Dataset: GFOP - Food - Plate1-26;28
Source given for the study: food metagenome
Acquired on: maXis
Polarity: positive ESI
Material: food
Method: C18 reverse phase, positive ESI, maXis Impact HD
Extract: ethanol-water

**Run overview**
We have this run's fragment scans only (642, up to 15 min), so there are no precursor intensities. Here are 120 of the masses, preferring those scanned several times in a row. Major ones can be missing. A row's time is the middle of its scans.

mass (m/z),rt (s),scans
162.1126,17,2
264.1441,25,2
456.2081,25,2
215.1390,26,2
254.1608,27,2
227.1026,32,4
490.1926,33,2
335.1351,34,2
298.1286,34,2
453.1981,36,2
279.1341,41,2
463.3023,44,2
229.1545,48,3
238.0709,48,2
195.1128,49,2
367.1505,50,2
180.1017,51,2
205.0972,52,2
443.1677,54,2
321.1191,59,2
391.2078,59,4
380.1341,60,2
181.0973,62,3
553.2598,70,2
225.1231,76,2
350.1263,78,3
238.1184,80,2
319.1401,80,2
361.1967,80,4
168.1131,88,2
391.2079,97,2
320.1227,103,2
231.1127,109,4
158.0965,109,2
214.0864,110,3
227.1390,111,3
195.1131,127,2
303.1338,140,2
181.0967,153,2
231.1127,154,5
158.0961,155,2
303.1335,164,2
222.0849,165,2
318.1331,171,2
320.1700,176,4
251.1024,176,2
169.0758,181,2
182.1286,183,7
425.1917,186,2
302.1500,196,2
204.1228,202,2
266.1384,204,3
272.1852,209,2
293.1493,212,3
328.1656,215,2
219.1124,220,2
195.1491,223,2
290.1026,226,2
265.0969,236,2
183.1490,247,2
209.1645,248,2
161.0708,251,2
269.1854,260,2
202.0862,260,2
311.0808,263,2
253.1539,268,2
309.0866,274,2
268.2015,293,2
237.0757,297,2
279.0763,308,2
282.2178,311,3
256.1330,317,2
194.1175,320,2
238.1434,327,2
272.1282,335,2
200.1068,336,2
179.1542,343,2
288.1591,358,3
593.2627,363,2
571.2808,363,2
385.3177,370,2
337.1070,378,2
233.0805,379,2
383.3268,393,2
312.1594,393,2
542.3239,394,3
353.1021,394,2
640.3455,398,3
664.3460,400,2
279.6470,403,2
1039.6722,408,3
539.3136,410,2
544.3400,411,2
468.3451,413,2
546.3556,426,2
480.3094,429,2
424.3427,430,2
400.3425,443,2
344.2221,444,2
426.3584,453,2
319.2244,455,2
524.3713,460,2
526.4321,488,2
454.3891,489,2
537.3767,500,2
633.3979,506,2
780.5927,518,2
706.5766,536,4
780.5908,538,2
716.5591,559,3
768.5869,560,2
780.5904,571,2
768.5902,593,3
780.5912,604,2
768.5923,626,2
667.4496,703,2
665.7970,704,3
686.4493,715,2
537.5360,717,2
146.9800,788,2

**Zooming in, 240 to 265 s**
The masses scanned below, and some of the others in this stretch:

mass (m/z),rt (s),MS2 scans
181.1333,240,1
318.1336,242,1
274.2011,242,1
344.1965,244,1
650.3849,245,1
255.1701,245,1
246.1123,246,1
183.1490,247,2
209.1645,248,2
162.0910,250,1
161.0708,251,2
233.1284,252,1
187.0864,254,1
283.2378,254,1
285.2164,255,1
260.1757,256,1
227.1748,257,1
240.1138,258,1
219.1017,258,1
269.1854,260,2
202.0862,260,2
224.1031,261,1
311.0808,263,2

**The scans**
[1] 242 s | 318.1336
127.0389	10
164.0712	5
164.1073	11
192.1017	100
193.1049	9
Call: Likely formula C17H19NO5 ([M+H]+, ion C17H20NO5+).
Annotated peaks: 127.0389 C6H7O3+; 164.0712 C9H10NO2+; 164.1073 C10H14NO+; 192.1017 C11H14NO2+

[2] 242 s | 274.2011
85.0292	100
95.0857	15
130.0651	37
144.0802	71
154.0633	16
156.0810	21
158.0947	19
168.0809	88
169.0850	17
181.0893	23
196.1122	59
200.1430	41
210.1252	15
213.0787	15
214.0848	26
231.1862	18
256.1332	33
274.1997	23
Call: Ion formula probably C14H28NO4+. Some main peaks are unassigned, so the spectrum may be mixed.

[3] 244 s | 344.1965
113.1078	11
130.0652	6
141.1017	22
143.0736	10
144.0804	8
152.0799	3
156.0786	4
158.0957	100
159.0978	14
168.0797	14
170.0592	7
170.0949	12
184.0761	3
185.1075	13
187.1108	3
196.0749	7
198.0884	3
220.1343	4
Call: Likely formula C19H25N3O3 ([M+H]+, ion C19H26N3O3+). Likely class: Carboxylic acids and derivatives.
Annotated peaks: 113.1078 C6H13N2+; 130.0652 C9H8N+; 141.1017 C7H13N2O+; 144.0804 C10H10N+; 158.0957 C11H12N+; 170.0592 C11H8NO+; 185.1075 C12H13N2+; 196.0749 C13H10NO+
Possible structures for C19H25N3O3 [M+H]+ (probability): CCC(C)C(NC(=O)C1Cc2c([nH]c3ccccc23)C(C)N1)C(=O)O (in silico), p=11%; CC(C)CC(NC(=O)C1Cc2c([nH]c3ccccc23)C(C)N1)C(=O)O (in silico), p=3%; none of these, p=86%

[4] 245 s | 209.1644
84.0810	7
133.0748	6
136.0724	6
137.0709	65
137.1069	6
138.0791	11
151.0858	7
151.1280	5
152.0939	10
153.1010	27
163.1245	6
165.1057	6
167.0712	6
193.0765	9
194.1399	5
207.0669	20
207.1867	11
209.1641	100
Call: Likely formula C12H20N2O ([M+H]+, ion C12H21N2O+). This scan alone may not settle the call.
Annotated peaks: 84.0810 C5H10N+; 137.0709 C7H9N2O+ (C5H12 lost); 137.1069 C8H13N2+ (C4H8O lost); 138.0791 C7H10N2O+•; 151.0858 C8H11N2O+ (C4H10 lost); 152.0939 C8H12N2O+•; 209.1641 precursor
Possible structures for C12H20N2O [M+H]+ (probability): 5-Isobutyl-2-isopropyl-3-methoxypyrazine, COc1nc(CC(C)C)cnc1C(C)C, p=9%; 5-sec-Butyl-2-isopropyl-3-methoxypyrazine, CCC(C)c1cnc(C(C)C)c(OC)n1, p=8%; none of these, p=83%

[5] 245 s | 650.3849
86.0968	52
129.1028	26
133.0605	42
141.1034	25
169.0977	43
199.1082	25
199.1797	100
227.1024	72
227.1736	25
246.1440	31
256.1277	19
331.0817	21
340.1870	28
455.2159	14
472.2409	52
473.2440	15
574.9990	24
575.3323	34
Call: By mass alone: 169.0977 C8H13N2O2+, 129.1028 C6H13N2O+, 86.0968 C5H12N+. Possible markers: 86.0968 (leucine or isoleucine immonium). Formula: undetermined. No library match.

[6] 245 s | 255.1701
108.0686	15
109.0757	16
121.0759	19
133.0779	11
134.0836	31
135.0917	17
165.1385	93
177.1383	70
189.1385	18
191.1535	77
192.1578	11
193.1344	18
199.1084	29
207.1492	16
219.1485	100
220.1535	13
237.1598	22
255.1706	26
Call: Likely formula C13H22N2O3 ([M+H]+, ion C13H23N2O3+).
Annotated peaks: 108.0686 C6H8N2+•; 109.0757 C6H9N2+; 121.0759 C7H9N2+; 134.0836 C8H10N2+•; 135.0917 C8H11N2+; 165.1385 C10H17N2+ (C3H6O3 lost); 177.1383 C11H17N2+ (C2H6O3 lost); 189.1385 C12H17N2+; 191.1535 C12H19N2+ (CH2O2 + H2O lost); 193.1344 C11H17N2O+ (C2H6O2 lost); 199.1084 C9H15N2O3+ (C4H8 lost); 207.1492 C12H19N2O+ (CH4O2 lost); 219.1485 C13H19N2O+ (2 H2O lost); 237.1598 C13H21N2O2+ (H2O lost); 255.1706 precursor

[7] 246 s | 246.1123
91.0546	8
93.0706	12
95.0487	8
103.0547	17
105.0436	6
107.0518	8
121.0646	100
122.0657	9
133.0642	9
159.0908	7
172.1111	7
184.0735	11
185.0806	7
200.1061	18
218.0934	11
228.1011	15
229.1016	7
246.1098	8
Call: Mass differences fit H2O to 228.1011, CH2O2 to 200.1061. Candidate ion formulas, none certain: C14H16NO3+, score 0.96. If right, neutral C14H15NO3, [M+H]+. Assuming C14H16NO3+: peaks explained: 228.1011 C14H14NO2+, 200.1061 C13H14NO+, 133.0642 C9H9O+, 121.0646 C8H9O+, 103.0547 C8H7+, 95.0487 C6H7O+, 93.0706 C7H9+, 91.0546 C7H7+. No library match.

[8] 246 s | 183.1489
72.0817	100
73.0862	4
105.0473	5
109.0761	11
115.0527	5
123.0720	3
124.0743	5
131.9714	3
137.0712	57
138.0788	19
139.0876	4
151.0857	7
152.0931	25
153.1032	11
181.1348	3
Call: By mass alone: 109.0761 C6H9N2+. Formula: undetermined. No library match.

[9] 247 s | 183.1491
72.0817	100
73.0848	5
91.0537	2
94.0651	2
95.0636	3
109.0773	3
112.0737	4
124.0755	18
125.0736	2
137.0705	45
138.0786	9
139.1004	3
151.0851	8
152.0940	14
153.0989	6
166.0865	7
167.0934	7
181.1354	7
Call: Ion formula probably C10H19N2O+. This spectrum alone may not be enough to confirm it.
Annotated peaks: 72.0817 C4H10N+; 124.0755 C7H10NO+ (C3H9N lost)

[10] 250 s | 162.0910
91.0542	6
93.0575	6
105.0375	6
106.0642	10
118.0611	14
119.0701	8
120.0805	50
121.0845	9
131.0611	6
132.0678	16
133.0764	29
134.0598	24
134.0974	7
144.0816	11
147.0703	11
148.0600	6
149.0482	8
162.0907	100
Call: Likely formula C10H11NO ([M+H]+, ion C10H12NO+).

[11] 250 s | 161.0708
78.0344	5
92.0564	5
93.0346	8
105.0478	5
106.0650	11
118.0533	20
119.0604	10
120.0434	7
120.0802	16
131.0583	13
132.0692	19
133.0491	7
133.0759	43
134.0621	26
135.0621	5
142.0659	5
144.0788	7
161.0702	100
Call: Ion formula probably C9H9N2O+. This spectrum alone may not be enough to confirm it.

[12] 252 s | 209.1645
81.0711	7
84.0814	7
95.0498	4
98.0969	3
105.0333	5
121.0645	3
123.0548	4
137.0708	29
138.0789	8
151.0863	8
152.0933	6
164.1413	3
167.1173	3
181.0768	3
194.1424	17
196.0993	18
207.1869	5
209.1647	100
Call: Likely formula C12H20N2O ([M+H]+, ion C12H21N2O+).
Annotated peaks: 84.0814 C5H10N+; 95.0498 C6H7O+; 98.0969 C6H12N+; 105.0333 C7H5O+; 121.0645 C8H9O+ (C4H12N2 lost); 123.0548 C6H7N2O+ (C6H14 lost); 137.0708 C7H9N2O+ (C5H12 lost); 138.0789 C7H10N2O+•; 151.0863 C8H11N2O+ (C4H10 lost); 167.1173 C9H15N2O+ (C3H6 lost); 194.1424 C11H18N2O+•; 209.1647 precursor
Possible structures for C12H20N2O [M+H]+ (probability): 5-Isobutyl-2-isopropyl-3-methoxypyrazine, COc1nc(CC(C)C)cnc1C(C)C, p=15%; 5-sec-Butyl-2-isopropyl-3-methoxypyrazine, CCC(C)c1cnc(C(C)C)c(OC)n1, p=12%; 3,6-Di-sec-butyl-2(1H)-pyrazinone, CCC(C)c1cnc(C(C)CC)c(=O)[nH]1, p=4%; none of these, p=69%

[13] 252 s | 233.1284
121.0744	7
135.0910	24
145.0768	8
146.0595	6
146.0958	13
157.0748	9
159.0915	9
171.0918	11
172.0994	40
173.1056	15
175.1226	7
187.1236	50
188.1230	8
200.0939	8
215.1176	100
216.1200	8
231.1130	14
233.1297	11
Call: Likely formula C13H16N2O2 ([M+H]+, ion C13H17N2O2+).
Annotated peaks: 135.0910 C8H11N2+ (C5H6O2 lost); 145.0768 C9H9N2+ (C4H8O2 lost); 146.0595 C9H8NO+ (C4H9NO lost); 146.0958 C10H12N+ (C3H5NO2 lost); 159.0915 C10H11N2+ (C3H6O2 lost); 171.0918 C11H11N2+ (C2H6O2 lost); 172.0994 C11H12N2+•; 175.1226 C11H15N2+ (C2H2O2 lost); 187.1236 C12H15N2+ (CH2O2 lost); 215.1176 C13H15N2O+ (H2O lost); 233.1297 precursor
Possible structures for C13H16N2O2 [M+H]+ (probability): Cc1nc(C)c(Cc2ccc(CO)o2)nc1C (in silico), p=12%; 1-(furan-2-yl)-2-(3,5,6-trimethylpyrazin-2-yl)ethanol, Cc1nc(C)c(CC(O)c2ccco2)nc1C, p=4%; none of these, p=84%

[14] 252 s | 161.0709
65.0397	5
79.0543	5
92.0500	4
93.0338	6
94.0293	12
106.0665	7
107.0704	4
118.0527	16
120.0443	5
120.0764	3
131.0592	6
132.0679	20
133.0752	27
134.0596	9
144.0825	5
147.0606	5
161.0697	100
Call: Likely formula C9H8N2O ([M+H]+, ion C9H9N2O+).
Annotated peaks: 79.0543 C6H7+ (C3H2N2O lost); 92.0500 C6H6N+ (C3H3NO lost); 93.0338 C6H5O+ (C3H4N2 lost); 94.0293 C5H4NO+ (C4H5N lost); 118.0527 C7H6N2+•; 120.0443 C7H6NO+ (C2H3N lost); 132.0679 C8H8N2+•; 133.0752 C8H9N2+ (CO lost); 134.0596 C8H8NO+ (HCN lost); 161.0697 precursor

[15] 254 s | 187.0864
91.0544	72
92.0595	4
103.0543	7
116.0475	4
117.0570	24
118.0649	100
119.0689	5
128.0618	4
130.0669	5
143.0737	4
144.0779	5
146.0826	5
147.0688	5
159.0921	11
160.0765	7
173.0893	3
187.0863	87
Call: Likely formula C11H10N2O ([M+H]+, ion C11H11N2O+).
Annotated peaks: 91.0544 C7H7+ (C4H4N2O lost); 103.0543 C8H7+ (C3H4N2O lost); 117.0570 C8H7N+•; 118.0649 C8H8N+ (C3H3NO lost); 159.0921 C10H11N2+ (CO lost); 160.0765 C10H10NO+ (HCN lost); 187.0863 precursor
Possible structures for C11H10N2O [M+H]+ (probability): 4-benzylidene-2-methyl-1H-imidazol-5-one, CC1=NC(=Cc2ccccc2)C(=O)N1, p=28%; none of these, p=72%

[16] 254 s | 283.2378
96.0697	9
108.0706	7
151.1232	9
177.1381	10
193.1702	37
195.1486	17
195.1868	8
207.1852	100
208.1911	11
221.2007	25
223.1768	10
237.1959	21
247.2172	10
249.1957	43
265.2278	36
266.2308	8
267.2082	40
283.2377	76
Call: Ion formula probably C16H31N2O2+.
Annotated peaks: 151.1232 C9H15N2+; 193.1702 C12H21N2+ (C4H10O2 lost); 195.1486 C11H19N2O+ (C5H12O lost); 207.1852 C13H23N2+ (C3H8O2 lost); 221.2007 C14H25N2+ (C2H6O2 lost); 237.1959 C14H25N2O+ (C2H6O lost); 247.2172 C16H27N2+ (2 H2O lost); 249.1957 C15H25N2O+; 265.2278 C16H29N2O+ (H2O lost); 283.2377 precursor

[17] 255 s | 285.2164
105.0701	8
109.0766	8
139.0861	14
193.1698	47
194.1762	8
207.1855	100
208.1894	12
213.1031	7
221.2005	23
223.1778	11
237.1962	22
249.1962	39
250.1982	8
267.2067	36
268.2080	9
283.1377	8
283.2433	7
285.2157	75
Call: Mass differences fit H2O to 267.2067, 2 H2O to 249.1962, CH2O2 + H2O to 221.2005. Candidate ion formulas, none certain: C15H29N2O3+, score 0.82. If right, neutral C15H28N2O3, [M+H]+. Assuming C15H29N2O3+: assigned ions: 267.2067 C15H27N2O2+, 249.1962 C15H25N2O+, 237.1962 C14H25N2O+, 221.2005 C14H25N2+, 207.1855 C13H23N2+, 193.1698 C12H21N2+, 139.0861 C7H11N2O+, 109.0766 C6H9N2+, 105.0701 C8H9+. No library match.

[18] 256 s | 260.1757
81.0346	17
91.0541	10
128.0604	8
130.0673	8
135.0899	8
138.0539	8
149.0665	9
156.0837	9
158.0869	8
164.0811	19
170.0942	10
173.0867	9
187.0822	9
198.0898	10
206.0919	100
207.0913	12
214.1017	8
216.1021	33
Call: By mass alone: 91.0541 C7H7+. Formula: undetermined. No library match.

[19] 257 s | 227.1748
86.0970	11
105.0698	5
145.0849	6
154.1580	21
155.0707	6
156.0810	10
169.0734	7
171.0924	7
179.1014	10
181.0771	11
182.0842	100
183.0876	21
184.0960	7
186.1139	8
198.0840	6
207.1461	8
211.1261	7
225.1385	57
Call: By mass alone: 86.0970 C5H12N+. Formula: undetermined. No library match.

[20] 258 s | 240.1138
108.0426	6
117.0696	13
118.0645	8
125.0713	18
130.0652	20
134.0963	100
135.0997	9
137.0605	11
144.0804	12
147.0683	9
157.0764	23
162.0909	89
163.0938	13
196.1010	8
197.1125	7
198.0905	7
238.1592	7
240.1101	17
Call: By mass alone: 157.0764 C10H9N2+, 144.0804 C10H10N+, 134.0963 C9H12N+, 130.0652 C9H8N+, 117.0696 C9H9+. Possible markers: 130.0652 (indole methylene). Candidate ion formulas, none certain: C14H14N3O+, score 0.29. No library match.

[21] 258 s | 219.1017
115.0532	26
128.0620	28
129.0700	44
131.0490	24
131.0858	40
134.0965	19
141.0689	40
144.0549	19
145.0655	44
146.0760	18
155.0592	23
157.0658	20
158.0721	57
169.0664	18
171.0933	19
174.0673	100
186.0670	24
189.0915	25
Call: Ion formula C13H15O3+; adduct and structure open.
Annotated peaks: 128.0620 C10H8+•; 129.0700 C10H9+ (C3H6O3 lost); 131.0490 C9H7O+ (C4H8O2 lost); 131.0858 C10H11+ (C3H4O3 lost); 145.0655 C10H9O+ (C3H6O2 lost); 157.0658 C11H9O+ (C2H6O2 lost); 158.0721 C11H10O+•; 174.0673 C11H10O2+•; 186.0670 C12H10O2+•; 189.0915 C12H13O2+ (CH2O lost)
Possible structures for C13H16O4 [M+H-H2O]+ (probability): COc1cc(C2OCC3COCC32)ccc1O, p=23%; COc1ccc(C2OCC3COCC32)cc1O, p=9%; COc1cc(C23COCC2COC3)ccc1O, p=4%; none of these, p=64%

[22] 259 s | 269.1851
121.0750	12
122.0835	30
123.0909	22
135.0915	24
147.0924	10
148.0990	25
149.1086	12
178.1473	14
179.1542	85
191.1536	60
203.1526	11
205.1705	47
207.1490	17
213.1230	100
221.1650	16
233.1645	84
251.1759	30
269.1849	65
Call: Likely formula C14H24N2O3 ([M+H]+, ion C14H25N2O3+).
Annotated peaks: 122.0835 C7H10N2+•; 123.0909 C7H11N2+; 135.0915 C8H11N2+; 147.0924 C9H11N2+; 148.0990 C9H12N2+•; 178.1473 C11H18N2+•; 179.1542 C11H19N2+ (C3H6O3 lost); 191.1536 C12H19N2+ (C2H6O3 lost); 205.1705 C13H21N2+ (CH2O2 + H2O lost); 207.1490 C12H19N2O+ (C2H6O2 lost); 213.1230 C10H17N2O3+ (C4H8 lost); 221.1650 C13H21N2O+ (CH4O2 lost); 233.1645 C14H21N2O+ (2 H2O lost); 251.1759 C14H23N2O2+ (H2O lost); 269.1849 precursor

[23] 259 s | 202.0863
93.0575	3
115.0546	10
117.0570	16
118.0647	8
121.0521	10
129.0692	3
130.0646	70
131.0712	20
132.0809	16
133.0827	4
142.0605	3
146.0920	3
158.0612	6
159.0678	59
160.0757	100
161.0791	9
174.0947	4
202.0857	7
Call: Ion formula C12H12NO2+; adduct and structure open.
Annotated peaks: 115.0546 C9H7+ (C3H5NO2 lost); 117.0570 C8H7N+•; 118.0647 C8H8N+ (C4H4O2 lost); 130.0646 C9H8N+ (C3H4O2 lost); 132.0809 C9H10N+ (C3H2O2 lost); 159.0678 C10H9NO+•; 160.0757 C10H10NO+ (C2H2O lost); 202.0857 precursor

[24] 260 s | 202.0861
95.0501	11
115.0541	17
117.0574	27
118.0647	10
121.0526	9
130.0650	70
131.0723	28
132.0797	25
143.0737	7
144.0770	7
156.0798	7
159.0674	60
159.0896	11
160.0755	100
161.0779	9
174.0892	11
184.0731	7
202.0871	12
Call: Likely formula C12H11NO2 ([M+H]+, ion C12H12NO2+).
Annotated peaks: 95.0501 C6H7O+; 115.0541 C9H7+ (C3H5NO2 lost); 117.0574 C8H7N+•; 118.0647 C8H8N+ (C4H4O2 lost); 130.0650 C9H8N+ (C3H4O2 lost); 131.0723 C9H9N+•; 156.0798 C11H10N+ (CH2O2 lost); 159.0674 C10H9NO+•; 160.0755 C10H10NO+ (C2H2O lost); 202.0871 precursor
Possible structures for C12H11NO2 [M+H]+ (probability): 2-(2-oxopropyl)-1H-quinolin-4-one, CC(=O)Cc1cc(=O)c2ccccc2[nH]1, p=12%; none of these, p=88%

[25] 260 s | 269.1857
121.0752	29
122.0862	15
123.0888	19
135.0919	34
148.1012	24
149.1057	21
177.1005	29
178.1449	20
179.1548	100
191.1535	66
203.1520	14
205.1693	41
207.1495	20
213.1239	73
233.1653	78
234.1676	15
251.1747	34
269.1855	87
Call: Likely formula C14H24N2O3 ([M+H]+, ion C14H25N2O3+).
Annotated peaks: 121.0752 C7H9N2+; 135.0919 C8H11N2+; 179.1548 C11H19N2+ (C3H6O3 lost); 191.1535 C12H19N2+ (C2H6O3 lost); 205.1693 C13H21N2+ (CH2O2 + H2O lost); 207.1495 C12H19N2O+ (C2H6O2 lost); 213.1239 C10H17N2O3+ (C4H8 lost); 233.1653 C14H21N2O+ (2 H2O lost); 251.1747 C14H23N2O2+ (H2O lost); 269.1855 precursor

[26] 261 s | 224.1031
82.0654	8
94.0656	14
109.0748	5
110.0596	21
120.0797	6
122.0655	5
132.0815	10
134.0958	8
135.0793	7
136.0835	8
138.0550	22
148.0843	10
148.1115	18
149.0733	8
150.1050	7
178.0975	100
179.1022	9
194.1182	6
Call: Likely formula C10H13N3O3 ([M+H]+, ion C10H14N3O3+).
Annotated peaks: 82.0654 C5H8N+; 94.0656 C6H8N+; 110.0596 C6H8NO+; 132.0815 C9H10N+ (CH4N2O3 lost); 134.0958 C9H12N+ (CH2N2O3 lost); 138.0550 C7H8NO2+ (C3H6N2O lost); 178.0975 C9H12N3O+ (CH2O2 lost)

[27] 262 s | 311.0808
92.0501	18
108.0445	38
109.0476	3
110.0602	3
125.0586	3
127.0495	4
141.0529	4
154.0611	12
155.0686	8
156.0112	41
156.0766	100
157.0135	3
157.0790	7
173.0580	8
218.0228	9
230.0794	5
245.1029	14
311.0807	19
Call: [M+H]+ of C12H14N4O4S, probably Sulfadimethoxine, COc1cc(NS(=O)(=O)c2ccc(N)cc2)nc(OC)n1. Likely class: Benzene and substituted derivatives.
Annotated peaks: 92.0501 C6H6N+ from *c1ccc(N)cc1; 108.0445 C6H6NO+; 127.0495 C5H7N2O2+; 154.0611 C6H8N3O2+ from *Nc1cc(OC)nc(OC)n1; 156.0112 C6H6NO2S+ from *S(=O)(=O)c1ccc(N)cc1; 156.0766 C6H10N3O2+ from *Nc1cc(OC)nc(OC)n1; 218.0228 C6H8N3O4S+ from *S(=O)(=O)Nc1cc(OC)nc(OC)n1; 245.1029 C12H13N4O2+ (H2O2S lost); 311.0807 precursor
Possible structures for C12H14N4O4S [M+H]+ (probability): Sulfadimethoxine, COc1cc(NS(=O)(=O)c2ccc(N)cc2)nc(OC)n1, p=79%; sulphamoprine, COc1cc(OC)nc(NS(=O)(=O)c2ccc(N)cc2)n1, p=9%; Sulfadoxine, COc1ncnc(NS(=O)(=O)c2ccc(N)cc2)c1OC, p=5%; none of these, p=7%

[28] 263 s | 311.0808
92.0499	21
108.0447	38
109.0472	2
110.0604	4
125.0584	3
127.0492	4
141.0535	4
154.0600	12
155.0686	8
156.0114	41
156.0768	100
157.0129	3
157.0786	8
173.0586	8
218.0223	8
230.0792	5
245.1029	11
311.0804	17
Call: [M+H]+ of C12H14N4O4S, probably Sulfadimethoxine, COc1cc(NS(=O)(=O)c2ccc(N)cc2)nc(OC)n1.
Annotated peaks: 92.0499 C6H6N+ from *c1ccc(N)cc1; 108.0447 C6H6NO+; 156.0114 C6H6NO2S+ from *S(=O)(=O)c1ccc(N)cc1; 156.0768 C6H10N3O2+ from *Nc1cc(OC)nc(OC)n1; 218.0223 C6H8N3O4S+ from *S(=O)(=O)Nc1cc(OC)nc(OC)n1; 245.1029 C12H13N4O2+ (H2O2S lost); 311.0804 precursor
Possible structures for C12H14N4O4S [M+H]+ (probability): Sulfadimethoxine, COc1cc(NS(=O)(=O)c2ccc(N)cc2)nc(OC)n1, p=79%; sulphamoprine, COc1cc(OC)nc(NS(=O)(=O)c2ccc(N)cc2)n1, p=9%; Sulfadoxine, COc1ncnc(NS(=O)(=O)c2ccc(N)cc2)c1OC, p=5%; none of these, p=7%

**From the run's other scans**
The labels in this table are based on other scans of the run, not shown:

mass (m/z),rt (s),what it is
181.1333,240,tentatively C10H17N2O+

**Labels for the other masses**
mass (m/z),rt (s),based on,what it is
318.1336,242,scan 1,probably C17H19NO5 [M+H]+
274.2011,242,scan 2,tentatively C14H28NO4+ (the spectrum may be mixed)
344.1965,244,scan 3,probably C19H25N3O3 [M+H]+
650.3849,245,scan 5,no label
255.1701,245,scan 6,probably C13H22N2O3 [M+H]+
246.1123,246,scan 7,no label
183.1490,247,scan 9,tentatively C10H19N2O+
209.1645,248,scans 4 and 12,probably C12H20N2O [M+H]+
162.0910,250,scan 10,probably C10H11NO [M+H]+
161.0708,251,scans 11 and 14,probably C9H8N2O [M+H]+
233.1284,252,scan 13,probably C13H16N2O2 [M+H]+
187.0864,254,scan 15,probably C11H10N2O [M+H]+
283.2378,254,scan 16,tentatively C16H31N2O2+
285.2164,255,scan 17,no label
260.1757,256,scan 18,no label
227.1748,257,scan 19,no label
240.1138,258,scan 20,no label
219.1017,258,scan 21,C13H15O3+
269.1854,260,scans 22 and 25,probably C14H24N2O3 [M+H]+
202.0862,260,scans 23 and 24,probably C12H11NO2 [M+H]+
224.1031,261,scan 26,probably C10H13N3O3 [M+H]+
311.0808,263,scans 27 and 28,"likely Sulfadimethoxine, C12H14N4O4S [M+H]+, often an added standard"